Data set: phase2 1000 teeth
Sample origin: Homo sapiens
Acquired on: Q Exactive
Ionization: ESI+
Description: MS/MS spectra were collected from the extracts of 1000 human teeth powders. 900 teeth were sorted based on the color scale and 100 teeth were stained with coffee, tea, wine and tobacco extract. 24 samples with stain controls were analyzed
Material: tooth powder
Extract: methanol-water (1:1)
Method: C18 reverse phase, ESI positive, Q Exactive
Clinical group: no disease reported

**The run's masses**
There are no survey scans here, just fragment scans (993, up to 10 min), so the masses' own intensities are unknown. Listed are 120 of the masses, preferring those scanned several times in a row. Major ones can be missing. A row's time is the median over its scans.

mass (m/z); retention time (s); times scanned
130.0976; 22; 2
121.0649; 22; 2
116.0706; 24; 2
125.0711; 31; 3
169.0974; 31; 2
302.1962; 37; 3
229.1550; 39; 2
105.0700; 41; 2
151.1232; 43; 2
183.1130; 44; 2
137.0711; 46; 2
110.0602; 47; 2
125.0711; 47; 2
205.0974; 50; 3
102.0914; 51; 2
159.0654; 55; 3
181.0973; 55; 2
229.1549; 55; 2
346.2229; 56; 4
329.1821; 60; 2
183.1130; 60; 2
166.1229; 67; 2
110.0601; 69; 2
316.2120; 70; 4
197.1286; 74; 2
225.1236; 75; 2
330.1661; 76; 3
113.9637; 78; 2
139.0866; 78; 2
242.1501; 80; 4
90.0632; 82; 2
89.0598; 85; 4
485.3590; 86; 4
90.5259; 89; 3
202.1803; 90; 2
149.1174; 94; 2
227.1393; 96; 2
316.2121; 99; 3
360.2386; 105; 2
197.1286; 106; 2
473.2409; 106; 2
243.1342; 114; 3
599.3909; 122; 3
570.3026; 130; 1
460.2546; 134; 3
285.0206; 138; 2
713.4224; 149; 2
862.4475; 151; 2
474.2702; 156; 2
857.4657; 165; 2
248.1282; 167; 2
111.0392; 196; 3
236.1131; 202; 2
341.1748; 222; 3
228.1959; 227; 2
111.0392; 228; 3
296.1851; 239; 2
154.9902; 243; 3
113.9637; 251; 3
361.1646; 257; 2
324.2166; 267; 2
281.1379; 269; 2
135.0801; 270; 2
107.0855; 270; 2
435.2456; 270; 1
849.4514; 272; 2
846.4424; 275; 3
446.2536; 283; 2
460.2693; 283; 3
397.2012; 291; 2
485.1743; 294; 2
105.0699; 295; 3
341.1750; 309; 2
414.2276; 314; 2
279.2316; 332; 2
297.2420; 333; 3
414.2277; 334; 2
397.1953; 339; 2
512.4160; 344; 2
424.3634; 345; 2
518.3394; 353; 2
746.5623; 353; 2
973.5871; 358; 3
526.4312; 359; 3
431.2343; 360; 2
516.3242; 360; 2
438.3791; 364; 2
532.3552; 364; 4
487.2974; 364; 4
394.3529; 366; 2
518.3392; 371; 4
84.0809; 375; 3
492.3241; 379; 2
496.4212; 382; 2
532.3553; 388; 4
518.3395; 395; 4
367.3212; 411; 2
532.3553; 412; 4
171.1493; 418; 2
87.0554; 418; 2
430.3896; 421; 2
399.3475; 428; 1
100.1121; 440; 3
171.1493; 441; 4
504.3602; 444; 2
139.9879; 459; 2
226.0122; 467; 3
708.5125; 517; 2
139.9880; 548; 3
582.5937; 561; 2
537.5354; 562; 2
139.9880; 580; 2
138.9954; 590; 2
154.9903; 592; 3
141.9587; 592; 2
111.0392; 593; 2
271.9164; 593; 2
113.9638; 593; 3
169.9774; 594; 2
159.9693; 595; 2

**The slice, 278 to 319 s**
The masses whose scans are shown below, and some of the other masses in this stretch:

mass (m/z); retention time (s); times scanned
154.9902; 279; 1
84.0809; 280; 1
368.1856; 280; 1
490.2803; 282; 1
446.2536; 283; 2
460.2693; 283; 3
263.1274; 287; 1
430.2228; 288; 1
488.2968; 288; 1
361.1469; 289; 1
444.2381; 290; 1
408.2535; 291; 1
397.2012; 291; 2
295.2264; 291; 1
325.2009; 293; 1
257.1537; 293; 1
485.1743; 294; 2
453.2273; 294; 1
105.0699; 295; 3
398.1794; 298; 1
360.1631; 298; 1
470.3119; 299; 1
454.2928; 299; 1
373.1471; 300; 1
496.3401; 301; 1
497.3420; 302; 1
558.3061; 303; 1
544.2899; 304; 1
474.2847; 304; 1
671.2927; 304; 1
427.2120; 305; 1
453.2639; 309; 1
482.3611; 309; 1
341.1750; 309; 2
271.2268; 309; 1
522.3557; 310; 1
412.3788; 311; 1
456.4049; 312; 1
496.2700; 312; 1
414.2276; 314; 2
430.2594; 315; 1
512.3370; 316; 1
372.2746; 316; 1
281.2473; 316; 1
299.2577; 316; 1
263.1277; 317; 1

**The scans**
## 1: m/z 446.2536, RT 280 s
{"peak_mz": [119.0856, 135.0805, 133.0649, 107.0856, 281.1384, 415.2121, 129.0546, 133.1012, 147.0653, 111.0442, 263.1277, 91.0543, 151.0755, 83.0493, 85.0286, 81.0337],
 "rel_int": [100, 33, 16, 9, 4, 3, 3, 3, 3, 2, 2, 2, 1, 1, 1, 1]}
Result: The ion is C25H36NO6+.
Peaks: 107.0856 C8H11+; 119.0856 C9H11+; 133.0649 C9H9O+; 135.0805 C9H11O+

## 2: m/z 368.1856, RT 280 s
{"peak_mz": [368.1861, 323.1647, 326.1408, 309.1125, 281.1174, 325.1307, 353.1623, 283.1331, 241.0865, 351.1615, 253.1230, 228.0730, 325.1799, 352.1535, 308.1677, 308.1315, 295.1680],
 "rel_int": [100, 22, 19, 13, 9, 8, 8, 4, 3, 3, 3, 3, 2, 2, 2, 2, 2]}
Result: Likely formula C22H25NO4 ([M+H]+, ion C22H26NO4+).
Chance of each structure for C22H25NO4 [M+H]+: 0.25 CCCc1cc(=O)oc2c3c(c4c(c12)OC(C)(C)C=C4)OC(C)C(C)=C3N; 0.05 COc1cc2c(cc1OC)C1C(C)C(=O)C(C)=CC13CC(C)(C)N=C3C2=O; 0.70 none of these
Peaks: 241.0865 C15H13O3+; 253.1230 C17H17O2+; 281.1174 C18H17O3+ (C4H9NO lost); 283.1331 C18H19O3+ (C4H7NO lost); 309.1125 C19H17O4+ (C3H9N lost); 323.1647 C21H23O3+ (CH3NO lost); 325.1307 C19H19NO4+•; 325.1799 C21H25O3+ (HNCO lost); 352.1535 C21H22NO4+ (CH4 lost); 353.1623 C21H23NO4+•; 368.1861 C22H26NO4+ precursor

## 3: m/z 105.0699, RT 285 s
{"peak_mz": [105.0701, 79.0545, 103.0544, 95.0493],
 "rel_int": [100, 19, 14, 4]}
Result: The ion is C8H9+.
Peaks: 79.0545 C6H7+ (C2H2 lost); 105.0701 C8H9+ precursor

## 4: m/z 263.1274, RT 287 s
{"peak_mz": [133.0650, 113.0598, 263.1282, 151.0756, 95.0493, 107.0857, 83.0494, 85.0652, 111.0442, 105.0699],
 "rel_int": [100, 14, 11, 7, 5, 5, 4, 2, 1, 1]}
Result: The ion is C15H19O4+.
Peaks: 95.0493 C6H7O+; 107.0857 C8H11+; 113.0598 C6H9O2+; 133.0650 C9H9O+; 151.0756 C9H11O2+; 263.1282 C15H19O4+ precursor

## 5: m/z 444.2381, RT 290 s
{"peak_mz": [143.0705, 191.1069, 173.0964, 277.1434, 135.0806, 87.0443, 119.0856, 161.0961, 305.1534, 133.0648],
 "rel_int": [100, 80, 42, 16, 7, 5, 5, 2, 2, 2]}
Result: The ion is C25H34NO6+.
Peaks: 87.0443 C4H7O2+; 119.0856 C9H11+; 135.0806 C9H11O+; 143.0705 C7H11O3+; 173.0964 C12H13O+; 191.1069 C12H15O2+; 277.1434 C16H21O4+

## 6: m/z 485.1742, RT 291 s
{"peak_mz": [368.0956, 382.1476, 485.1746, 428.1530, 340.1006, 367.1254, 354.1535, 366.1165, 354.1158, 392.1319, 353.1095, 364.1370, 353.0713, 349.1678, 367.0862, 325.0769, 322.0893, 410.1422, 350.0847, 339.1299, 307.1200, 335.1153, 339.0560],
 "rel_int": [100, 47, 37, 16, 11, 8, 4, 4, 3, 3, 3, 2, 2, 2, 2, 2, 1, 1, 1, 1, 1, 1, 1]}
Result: Likely formula C25H28N2O6S ([M+H]+, ion C25H29N2O6S+).
Peaks: 340.1006 C19H18NO3S+; 367.1254 C24H19N2S+; 368.0956 C20H18NO4S+; 382.1476 C22H24NO3S+; 428.1530 C23H26NO5S+ (C2H3NO lost); 485.1746 C25H29N2O6S+ precursor

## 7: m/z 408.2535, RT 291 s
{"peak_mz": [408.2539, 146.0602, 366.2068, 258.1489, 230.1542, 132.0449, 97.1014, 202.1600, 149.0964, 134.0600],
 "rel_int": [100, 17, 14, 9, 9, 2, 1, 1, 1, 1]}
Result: The ion is C26H34NO3+.
Peaks: 97.1014 C7H13+; 132.0449 C8H6NO+; 146.0602 C9H8NO+; 202.1600 C14H20N+; 230.1542 C15H20NO+; 258.1489 C16H20NO2+; 366.2068 C23H28NO3+ (C3H6 lost); 408.2539 C26H34NO3+ precursor

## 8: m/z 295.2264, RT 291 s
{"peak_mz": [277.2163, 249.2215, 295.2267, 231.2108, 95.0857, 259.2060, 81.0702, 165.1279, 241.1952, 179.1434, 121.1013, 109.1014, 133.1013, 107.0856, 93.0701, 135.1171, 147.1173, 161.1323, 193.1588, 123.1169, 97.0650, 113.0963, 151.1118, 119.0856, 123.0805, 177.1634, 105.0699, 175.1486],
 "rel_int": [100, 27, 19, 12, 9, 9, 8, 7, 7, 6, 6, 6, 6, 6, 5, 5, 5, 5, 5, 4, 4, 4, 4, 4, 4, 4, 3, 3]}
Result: Likely formula C18H30O3 ([M+H]+, ion C18H31O3+).
Chance of each structure for C18H30O3 [M+H]+: 0.08 13-(3-oxocyclopenten-1-yl)tridecanoic acid, O=C(O)CCCCCCCCCCCCC1=CC(=O)CC1; 0.04 CCCCCC1=C(CCCCCCCC(=O)O)CCC1=O (in silico); 0.04 8-((1R,5S)-2-oxo-5-pentylcyclopent-3-en-1-yl)octanoic acid, CCCCCC1C=CC(=O)C1CCCCCCCC(=O)O; 0.84 none of these
Peaks: 81.0702 C6H9+; 93.0701 C7H9+; 95.0857 C7H11+; 97.0650 C6H9O+; 107.0856 C8H11+; 109.1014 C8H13+; 113.0963 C7H13O+; 121.1013 C9H13+; 123.1169 C9H15+; 133.1013 C10H13+; 135.1171 C10H15+; 147.1173 C11H15+; 161.1323 C12H17+; 165.1279 C11H17O+; 179.1434 C12H19O+; 193.1588 C13H21O+; 231.2108 C17H27+ (CH2O2 + H2O lost); 241.1952 C18H25+ (3 H2O lost); 249.2215 C17H29O+ (CH2O2 lost); 259.2060 C18H27O+ (2 H2O lost); 277.2163 C18H29O2+ (H2O lost); 295.2267 C18H31O3+ precursor

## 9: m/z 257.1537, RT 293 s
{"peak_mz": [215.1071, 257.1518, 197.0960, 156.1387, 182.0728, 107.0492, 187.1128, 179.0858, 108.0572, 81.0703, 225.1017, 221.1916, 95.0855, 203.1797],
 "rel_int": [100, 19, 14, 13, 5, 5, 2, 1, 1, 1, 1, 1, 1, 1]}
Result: The ion is C17H21O2+.
Peaks: 107.0492 C7H7O+; 197.0960 C14H13O+ (C3H8O lost); 215.1071 C14H15O2+ (C3H6 lost); 257.1518 C17H21O2+ precursor

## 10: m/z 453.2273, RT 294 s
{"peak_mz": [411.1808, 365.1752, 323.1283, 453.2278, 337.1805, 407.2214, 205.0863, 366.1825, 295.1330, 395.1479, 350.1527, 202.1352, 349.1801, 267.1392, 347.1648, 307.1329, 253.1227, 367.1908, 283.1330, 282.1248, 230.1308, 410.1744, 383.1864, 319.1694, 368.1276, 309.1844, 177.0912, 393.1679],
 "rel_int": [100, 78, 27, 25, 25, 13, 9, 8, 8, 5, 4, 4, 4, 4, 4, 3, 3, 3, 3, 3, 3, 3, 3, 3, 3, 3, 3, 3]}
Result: The ion is C27H33O6+.
Peaks: 205.0863 C12H13O3+; 295.1330 C19H19O3+; 323.1283 C20H19O4+; 337.1805 C22H25O3+; 365.1752 C23H25O4+ (C4H8O2 lost); 395.1479 C23H23O6+ (C4H10 lost); 407.2214 C26H31O4+ (CH2O2 lost); 411.1808 C24H27O6+ (C3H6 lost); 453.2278 C27H33O6+ precursor

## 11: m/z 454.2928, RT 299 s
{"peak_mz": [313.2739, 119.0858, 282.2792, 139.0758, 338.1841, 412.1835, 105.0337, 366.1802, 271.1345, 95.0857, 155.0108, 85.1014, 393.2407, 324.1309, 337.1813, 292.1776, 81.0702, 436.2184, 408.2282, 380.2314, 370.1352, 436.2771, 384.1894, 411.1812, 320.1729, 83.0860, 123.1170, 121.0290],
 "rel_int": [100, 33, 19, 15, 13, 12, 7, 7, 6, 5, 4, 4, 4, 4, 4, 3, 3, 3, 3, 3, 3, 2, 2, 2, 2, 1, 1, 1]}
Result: LPE 16:0, C21H44NO7P, [M+H]+; lysophosphatidylethanolamine by its class-specific fragments.
Peaks: 85.1014 C6H13+; 95.0857 C7H11+; 105.0337 C7H5O+; 119.0858 C9H11+; 139.0758 C8H11O2+; 155.0108 C3H8O5P+; 282.2792 C18H36NO+; 313.2739 C19H37O3+

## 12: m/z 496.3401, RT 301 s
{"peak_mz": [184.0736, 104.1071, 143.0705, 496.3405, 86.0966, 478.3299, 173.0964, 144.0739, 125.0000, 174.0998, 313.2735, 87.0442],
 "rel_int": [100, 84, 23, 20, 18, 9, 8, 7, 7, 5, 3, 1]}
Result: LPC 16:0, C24H50NO7P, [M+H]+; lysophosphatidylcholine by its class-specific fragments.
Peaks: 86.0966 C5H12N+; 104.1071 C5H14NO+; 125.0000 C2H6O4P+; 143.0705 C7H11O3+; 173.0964 C12H13O+; 184.0736 C5H15NO4P+; 478.3299 C24H49NO6P+ (H2O lost); 496.3405 C24H51NO7P+ precursor

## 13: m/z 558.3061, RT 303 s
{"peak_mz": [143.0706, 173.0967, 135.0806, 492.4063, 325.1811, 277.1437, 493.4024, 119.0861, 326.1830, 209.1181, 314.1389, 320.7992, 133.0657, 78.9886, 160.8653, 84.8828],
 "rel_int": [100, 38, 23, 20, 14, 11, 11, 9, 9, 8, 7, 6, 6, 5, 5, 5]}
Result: Likely formula C31H40O8 ([M+NH4]+, ion C31H44NO8+).
Chance of each structure for C31H40O8 [M+NH4]+: 0.09 C=C(C)C(=O)OCC(O)COc1c(C)cc(Cc2cc(C)c(OCC(O)COC(=O)C(=C)C)c(C)c2)cc1C; 0.04 C=C(C)C(=O)OCC(O)COc1c(C)cc(C)cc1Cc1cc(C)cc(C)c1OCC(O)COC(=O)C(=C)C; 0.87 none of these
Peaks: 119.0861 C9H11+; 133.0657 C9H9O+; 135.0806 C9H11O+; 143.0706 C7H11O3+; 173.0967 C12H13O+; 209.1181 C12H17O3+; 277.1437 C16H21O4+; 314.1389 C18H20NO4+; 325.1811 C21H25O3+

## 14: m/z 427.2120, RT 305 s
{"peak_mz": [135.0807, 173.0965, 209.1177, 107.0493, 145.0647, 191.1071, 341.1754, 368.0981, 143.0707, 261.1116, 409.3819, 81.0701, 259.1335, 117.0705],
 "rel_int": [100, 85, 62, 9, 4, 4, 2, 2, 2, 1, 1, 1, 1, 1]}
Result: The ion is C25H31O6+.
Peaks: 107.0493 C7H7O+; 135.0807 C9H11O+; 173.0965 C12H13O+; 209.1177 C12H17O3+

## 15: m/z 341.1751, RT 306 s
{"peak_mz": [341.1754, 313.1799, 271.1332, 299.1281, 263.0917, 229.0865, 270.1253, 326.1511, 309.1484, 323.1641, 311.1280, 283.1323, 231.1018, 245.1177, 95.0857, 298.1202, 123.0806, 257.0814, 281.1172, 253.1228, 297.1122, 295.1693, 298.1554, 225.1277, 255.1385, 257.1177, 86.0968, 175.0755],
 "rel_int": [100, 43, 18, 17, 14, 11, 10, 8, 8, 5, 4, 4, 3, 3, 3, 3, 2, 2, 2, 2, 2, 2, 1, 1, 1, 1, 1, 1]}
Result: The ion is C21H25O4+.
Peaks: 95.0857 C7H11+; 123.0806 C8H11O+; 229.0865 C14H13O3+; 231.1018 C14H15O3+; 245.1177 C15H17O3+ (C6H8O lost); 253.1228 C17H17O2+ (C4H8O2 lost); 257.0814 C15H13O4+ (C6H12 lost); 270.1253 C17H18O3+•; 271.1332 C17H19O3+ (C4H6O lost); 281.1172 C18H17O3+ (C3H8O lost); 283.1323 C18H19O3+ (C3H6O lost); 297.1122 C18H17O4+ (C3H8 lost); 299.1281 C18H19O4+ (C3H6 lost); 309.1484 C20H21O3+ (CH4O lost); 311.1280 C19H19O4+ (C2H6 lost); 313.1799 C20H25O3+ (CO lost); 323.1641 C21H23O3+ (H2O lost); 326.1511 C20H22O4+•; 341.1754 C21H25O4+ precursor

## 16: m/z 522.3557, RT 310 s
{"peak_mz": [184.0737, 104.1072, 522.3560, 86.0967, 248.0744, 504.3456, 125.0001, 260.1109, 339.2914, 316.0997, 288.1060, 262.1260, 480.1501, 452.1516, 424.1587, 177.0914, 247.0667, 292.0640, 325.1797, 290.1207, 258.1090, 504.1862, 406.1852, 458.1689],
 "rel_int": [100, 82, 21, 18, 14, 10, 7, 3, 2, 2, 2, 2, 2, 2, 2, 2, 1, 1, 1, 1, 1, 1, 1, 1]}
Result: LPC 18:1, C26H52NO7P, [M+H]+; lysophosphatidylcholine by its class-specific fragments.
Peaks: 86.0967 C5H12N+; 104.1072 C5H14NO+; 125.0001 C2H6O4P+; 184.0737 C5H15NO4P+; 504.3456 C26H51NO6P+ (H2O lost); 522.3560 C26H53NO7P+ precursor

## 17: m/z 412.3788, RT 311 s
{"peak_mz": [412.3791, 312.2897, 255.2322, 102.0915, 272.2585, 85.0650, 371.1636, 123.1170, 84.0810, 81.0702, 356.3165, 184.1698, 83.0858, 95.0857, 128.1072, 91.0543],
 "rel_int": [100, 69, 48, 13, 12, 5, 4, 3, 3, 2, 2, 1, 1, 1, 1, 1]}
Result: Likely formula C25H49NO3 ([M+H]+, ion C25H50NO3+).
Chance of each structure for C25H49NO3 [M+H]+: 0.18 CCCCCCCCCCCCCC(=O)OCCN1C(C)(C)CC(O)CC1(C)C (in silico); 0.82 none of these
Peaks: 84.0810 C5H10N+; 85.0650 C5H9O+; 102.0915 C5H12NO+; 123.1170 C9H15+; 255.2322 C16H31O2+; 272.2585 C16H34NO2+; 312.2897 C19H38NO2+; 412.3791 C25H50NO3+ precursor

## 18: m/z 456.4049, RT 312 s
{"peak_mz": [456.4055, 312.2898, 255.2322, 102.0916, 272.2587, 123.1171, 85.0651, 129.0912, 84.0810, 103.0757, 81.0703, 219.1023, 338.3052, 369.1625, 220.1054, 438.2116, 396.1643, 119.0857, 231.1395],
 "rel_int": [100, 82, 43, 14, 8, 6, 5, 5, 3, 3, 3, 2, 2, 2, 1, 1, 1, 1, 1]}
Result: The ion is C27H54NO4+. Likely class: Fatty Acyls.
Peaks: 85.0651 C5H9O+; 102.0916 C5H12NO+; 123.1171 C9H15+; 129.0912 C7H13O2+; 255.2322 C16H31O2+; 272.2587 C16H34NO2+; 312.2898 C19H38NO2+; 456.4055 C27H54NO4+ precursor

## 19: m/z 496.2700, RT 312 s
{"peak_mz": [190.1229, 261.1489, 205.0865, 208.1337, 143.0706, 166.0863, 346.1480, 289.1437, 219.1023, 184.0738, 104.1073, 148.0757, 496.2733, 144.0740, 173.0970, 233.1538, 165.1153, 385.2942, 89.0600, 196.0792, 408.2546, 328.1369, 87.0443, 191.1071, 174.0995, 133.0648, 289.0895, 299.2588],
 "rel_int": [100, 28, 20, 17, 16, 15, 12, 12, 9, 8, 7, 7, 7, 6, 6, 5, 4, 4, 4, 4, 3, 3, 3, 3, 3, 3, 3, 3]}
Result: Ion formula probably C29H38NO6+.
Peaks: 104.1073 C5H14NO+; 143.0706 C7H11O3+; 148.0757 C9H10NO+; 166.0863 C9H12NO2+; 173.0970 C12H13O+; 190.1229 C12H16NO+; 205.0865 C12H13O3+; 208.1337 C12H18NO2+; 219.1023 C13H15O3+; 233.1538 C15H21O2+; 261.1489 C16H21O3+; 289.1437 C17H21O4+; 496.2733 C29H38NO6+ precursor

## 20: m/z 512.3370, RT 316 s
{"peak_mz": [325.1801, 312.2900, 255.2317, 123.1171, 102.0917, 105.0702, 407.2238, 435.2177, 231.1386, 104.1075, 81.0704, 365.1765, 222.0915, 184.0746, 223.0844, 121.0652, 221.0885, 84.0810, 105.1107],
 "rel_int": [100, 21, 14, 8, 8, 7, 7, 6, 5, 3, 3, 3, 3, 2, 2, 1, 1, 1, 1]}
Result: Ion formula probably C31H46NO5+.
Peaks: 102.0917 C5H12NO+; 105.0702 C8H9+; 123.1171 C9H15+; 231.1386 C15H19O2+; 255.2317 C16H31O2+; 312.2900 C19H38NO2+; 325.1801 C21H25O3+

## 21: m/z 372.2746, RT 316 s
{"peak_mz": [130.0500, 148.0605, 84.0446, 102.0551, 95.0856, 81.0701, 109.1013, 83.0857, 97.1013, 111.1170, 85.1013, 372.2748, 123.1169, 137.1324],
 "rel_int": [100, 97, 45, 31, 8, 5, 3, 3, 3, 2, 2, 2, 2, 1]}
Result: Likely formula C20H37NO5 ([M+H]+, ion C20H38NO5+).
Chance of each structure for C20H37NO5 [M+H]+: 0.10 2-(pentadecanoylamino)pentanedioic acid, CCCCCCCCCCCCCCC(=O)NC(CCC(=O)O)C(=O)O (in silico); 0.90 none of these
Peaks: 81.0701 C6H9+; 84.0446 C4H6NO+; 95.0856 C7H11+; 102.0551 C4H8NO2+; 130.0500 C5H8NO3+; 148.0605 C5H10NO4+; 372.2748 C20H38NO5+ precursor

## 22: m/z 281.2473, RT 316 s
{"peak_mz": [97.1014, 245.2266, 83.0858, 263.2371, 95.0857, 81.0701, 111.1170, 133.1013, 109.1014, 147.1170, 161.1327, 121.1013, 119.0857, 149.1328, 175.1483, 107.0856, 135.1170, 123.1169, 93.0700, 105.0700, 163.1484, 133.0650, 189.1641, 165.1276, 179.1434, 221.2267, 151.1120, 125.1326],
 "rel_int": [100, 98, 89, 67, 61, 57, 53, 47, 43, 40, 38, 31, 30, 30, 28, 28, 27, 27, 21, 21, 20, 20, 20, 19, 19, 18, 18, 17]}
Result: Likely formula C18H32O2 ([M+H]+, ion C18H33O2+). Likely class: Fatty Acyls.
Peaks: 81.0701 C6H9+; 83.0858 C6H11+; 93.0700 C7H9+; 95.0857 C7H11+; 97.1014 C7H13+; 105.0700 C8H9+; 107.0856 C8H11+; 109.1014 C8H13+; 111.1170 C8H15+; 119.0857 C9H11+; 121.1013 C9H13+; 123.1169 C9H15+; 125.1326 C9H17+; 133.1013 C10H13+; 135.1170 C10H15+; 147.1170 C11H15+; 149.1328 C11H17+; 151.1120 C10H15O+; 163.1484 C12H19+; 165.1276 C11H17O+; 179.1434 C12H19O+; 221.2267 C16H29+ (C2H4O2 lost); 245.2266 C18H29+ (2 H2O lost); 263.2371 C18H31O+ (H2O lost)

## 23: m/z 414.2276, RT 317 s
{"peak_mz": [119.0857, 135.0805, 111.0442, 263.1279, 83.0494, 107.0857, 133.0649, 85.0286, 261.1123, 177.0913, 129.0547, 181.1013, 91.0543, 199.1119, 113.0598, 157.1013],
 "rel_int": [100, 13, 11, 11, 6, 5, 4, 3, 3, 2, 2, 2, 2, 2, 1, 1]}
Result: The ion is C24H32NO5+.
Peaks: 83.0494 C5H7O+; 107.0857 C8H11+; 111.0442 C6H7O2+; 119.0857 C9H11+; 135.0805 C9H11O+; 263.1279 C15H19O4+

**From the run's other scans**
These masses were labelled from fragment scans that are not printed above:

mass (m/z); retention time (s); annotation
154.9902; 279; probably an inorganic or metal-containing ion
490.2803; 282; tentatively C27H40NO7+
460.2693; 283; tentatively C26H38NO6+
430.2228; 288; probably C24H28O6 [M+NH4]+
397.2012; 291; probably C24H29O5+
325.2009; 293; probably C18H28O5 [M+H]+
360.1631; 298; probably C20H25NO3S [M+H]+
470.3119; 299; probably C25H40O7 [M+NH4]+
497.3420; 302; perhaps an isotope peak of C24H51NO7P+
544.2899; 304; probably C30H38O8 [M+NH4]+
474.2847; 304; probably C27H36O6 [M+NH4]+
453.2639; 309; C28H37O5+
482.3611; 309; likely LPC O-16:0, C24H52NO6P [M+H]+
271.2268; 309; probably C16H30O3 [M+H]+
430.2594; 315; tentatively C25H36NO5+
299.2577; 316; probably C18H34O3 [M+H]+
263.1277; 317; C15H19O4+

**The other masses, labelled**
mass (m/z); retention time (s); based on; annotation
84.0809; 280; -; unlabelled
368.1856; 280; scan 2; probably C22H25NO4 [M+H]+
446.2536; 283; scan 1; C25H36NO6+
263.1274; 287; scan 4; C15H19O4+
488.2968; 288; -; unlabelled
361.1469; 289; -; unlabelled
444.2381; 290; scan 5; C25H34NO6+
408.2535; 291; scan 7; C26H34NO3+
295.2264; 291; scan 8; probably C18H30O3 [M+H]+
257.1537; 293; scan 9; C17H21O2+
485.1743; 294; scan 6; probably C25H28N2O6S [M+H]+
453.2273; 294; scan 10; C27H33O6+
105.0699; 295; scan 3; C8H9+
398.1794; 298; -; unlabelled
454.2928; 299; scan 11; LPE 16:0, C21H44NO7P [M+H]+
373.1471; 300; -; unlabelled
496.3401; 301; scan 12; LPC 16:0, C24H50NO7P [M+H]+
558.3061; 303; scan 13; probably C31H40O8 [M+NH4]+
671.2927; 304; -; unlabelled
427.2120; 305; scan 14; C25H31O6+
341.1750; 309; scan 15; C21H25O4+
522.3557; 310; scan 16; LPC 18:1, C26H52NO7P [M+H]+
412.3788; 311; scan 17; probably C25H49NO3 [M+H]+
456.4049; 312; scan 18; C27H54NO4+
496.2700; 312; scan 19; tentatively C29H38NO6+
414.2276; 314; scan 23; C24H32NO5+
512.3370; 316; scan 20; tentatively C31H46NO5+
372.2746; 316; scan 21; probably C20H37NO5 [M+H]+
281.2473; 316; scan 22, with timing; probably [M+H-H2O]+ of the molecule that gives 299.2577 (C18H34O3)

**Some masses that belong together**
- At 316 s, 2 masses probably come from one molecule, C18H34O3: 299.2577 [M+H]+ and 281.2473 [M+H-H2O]+.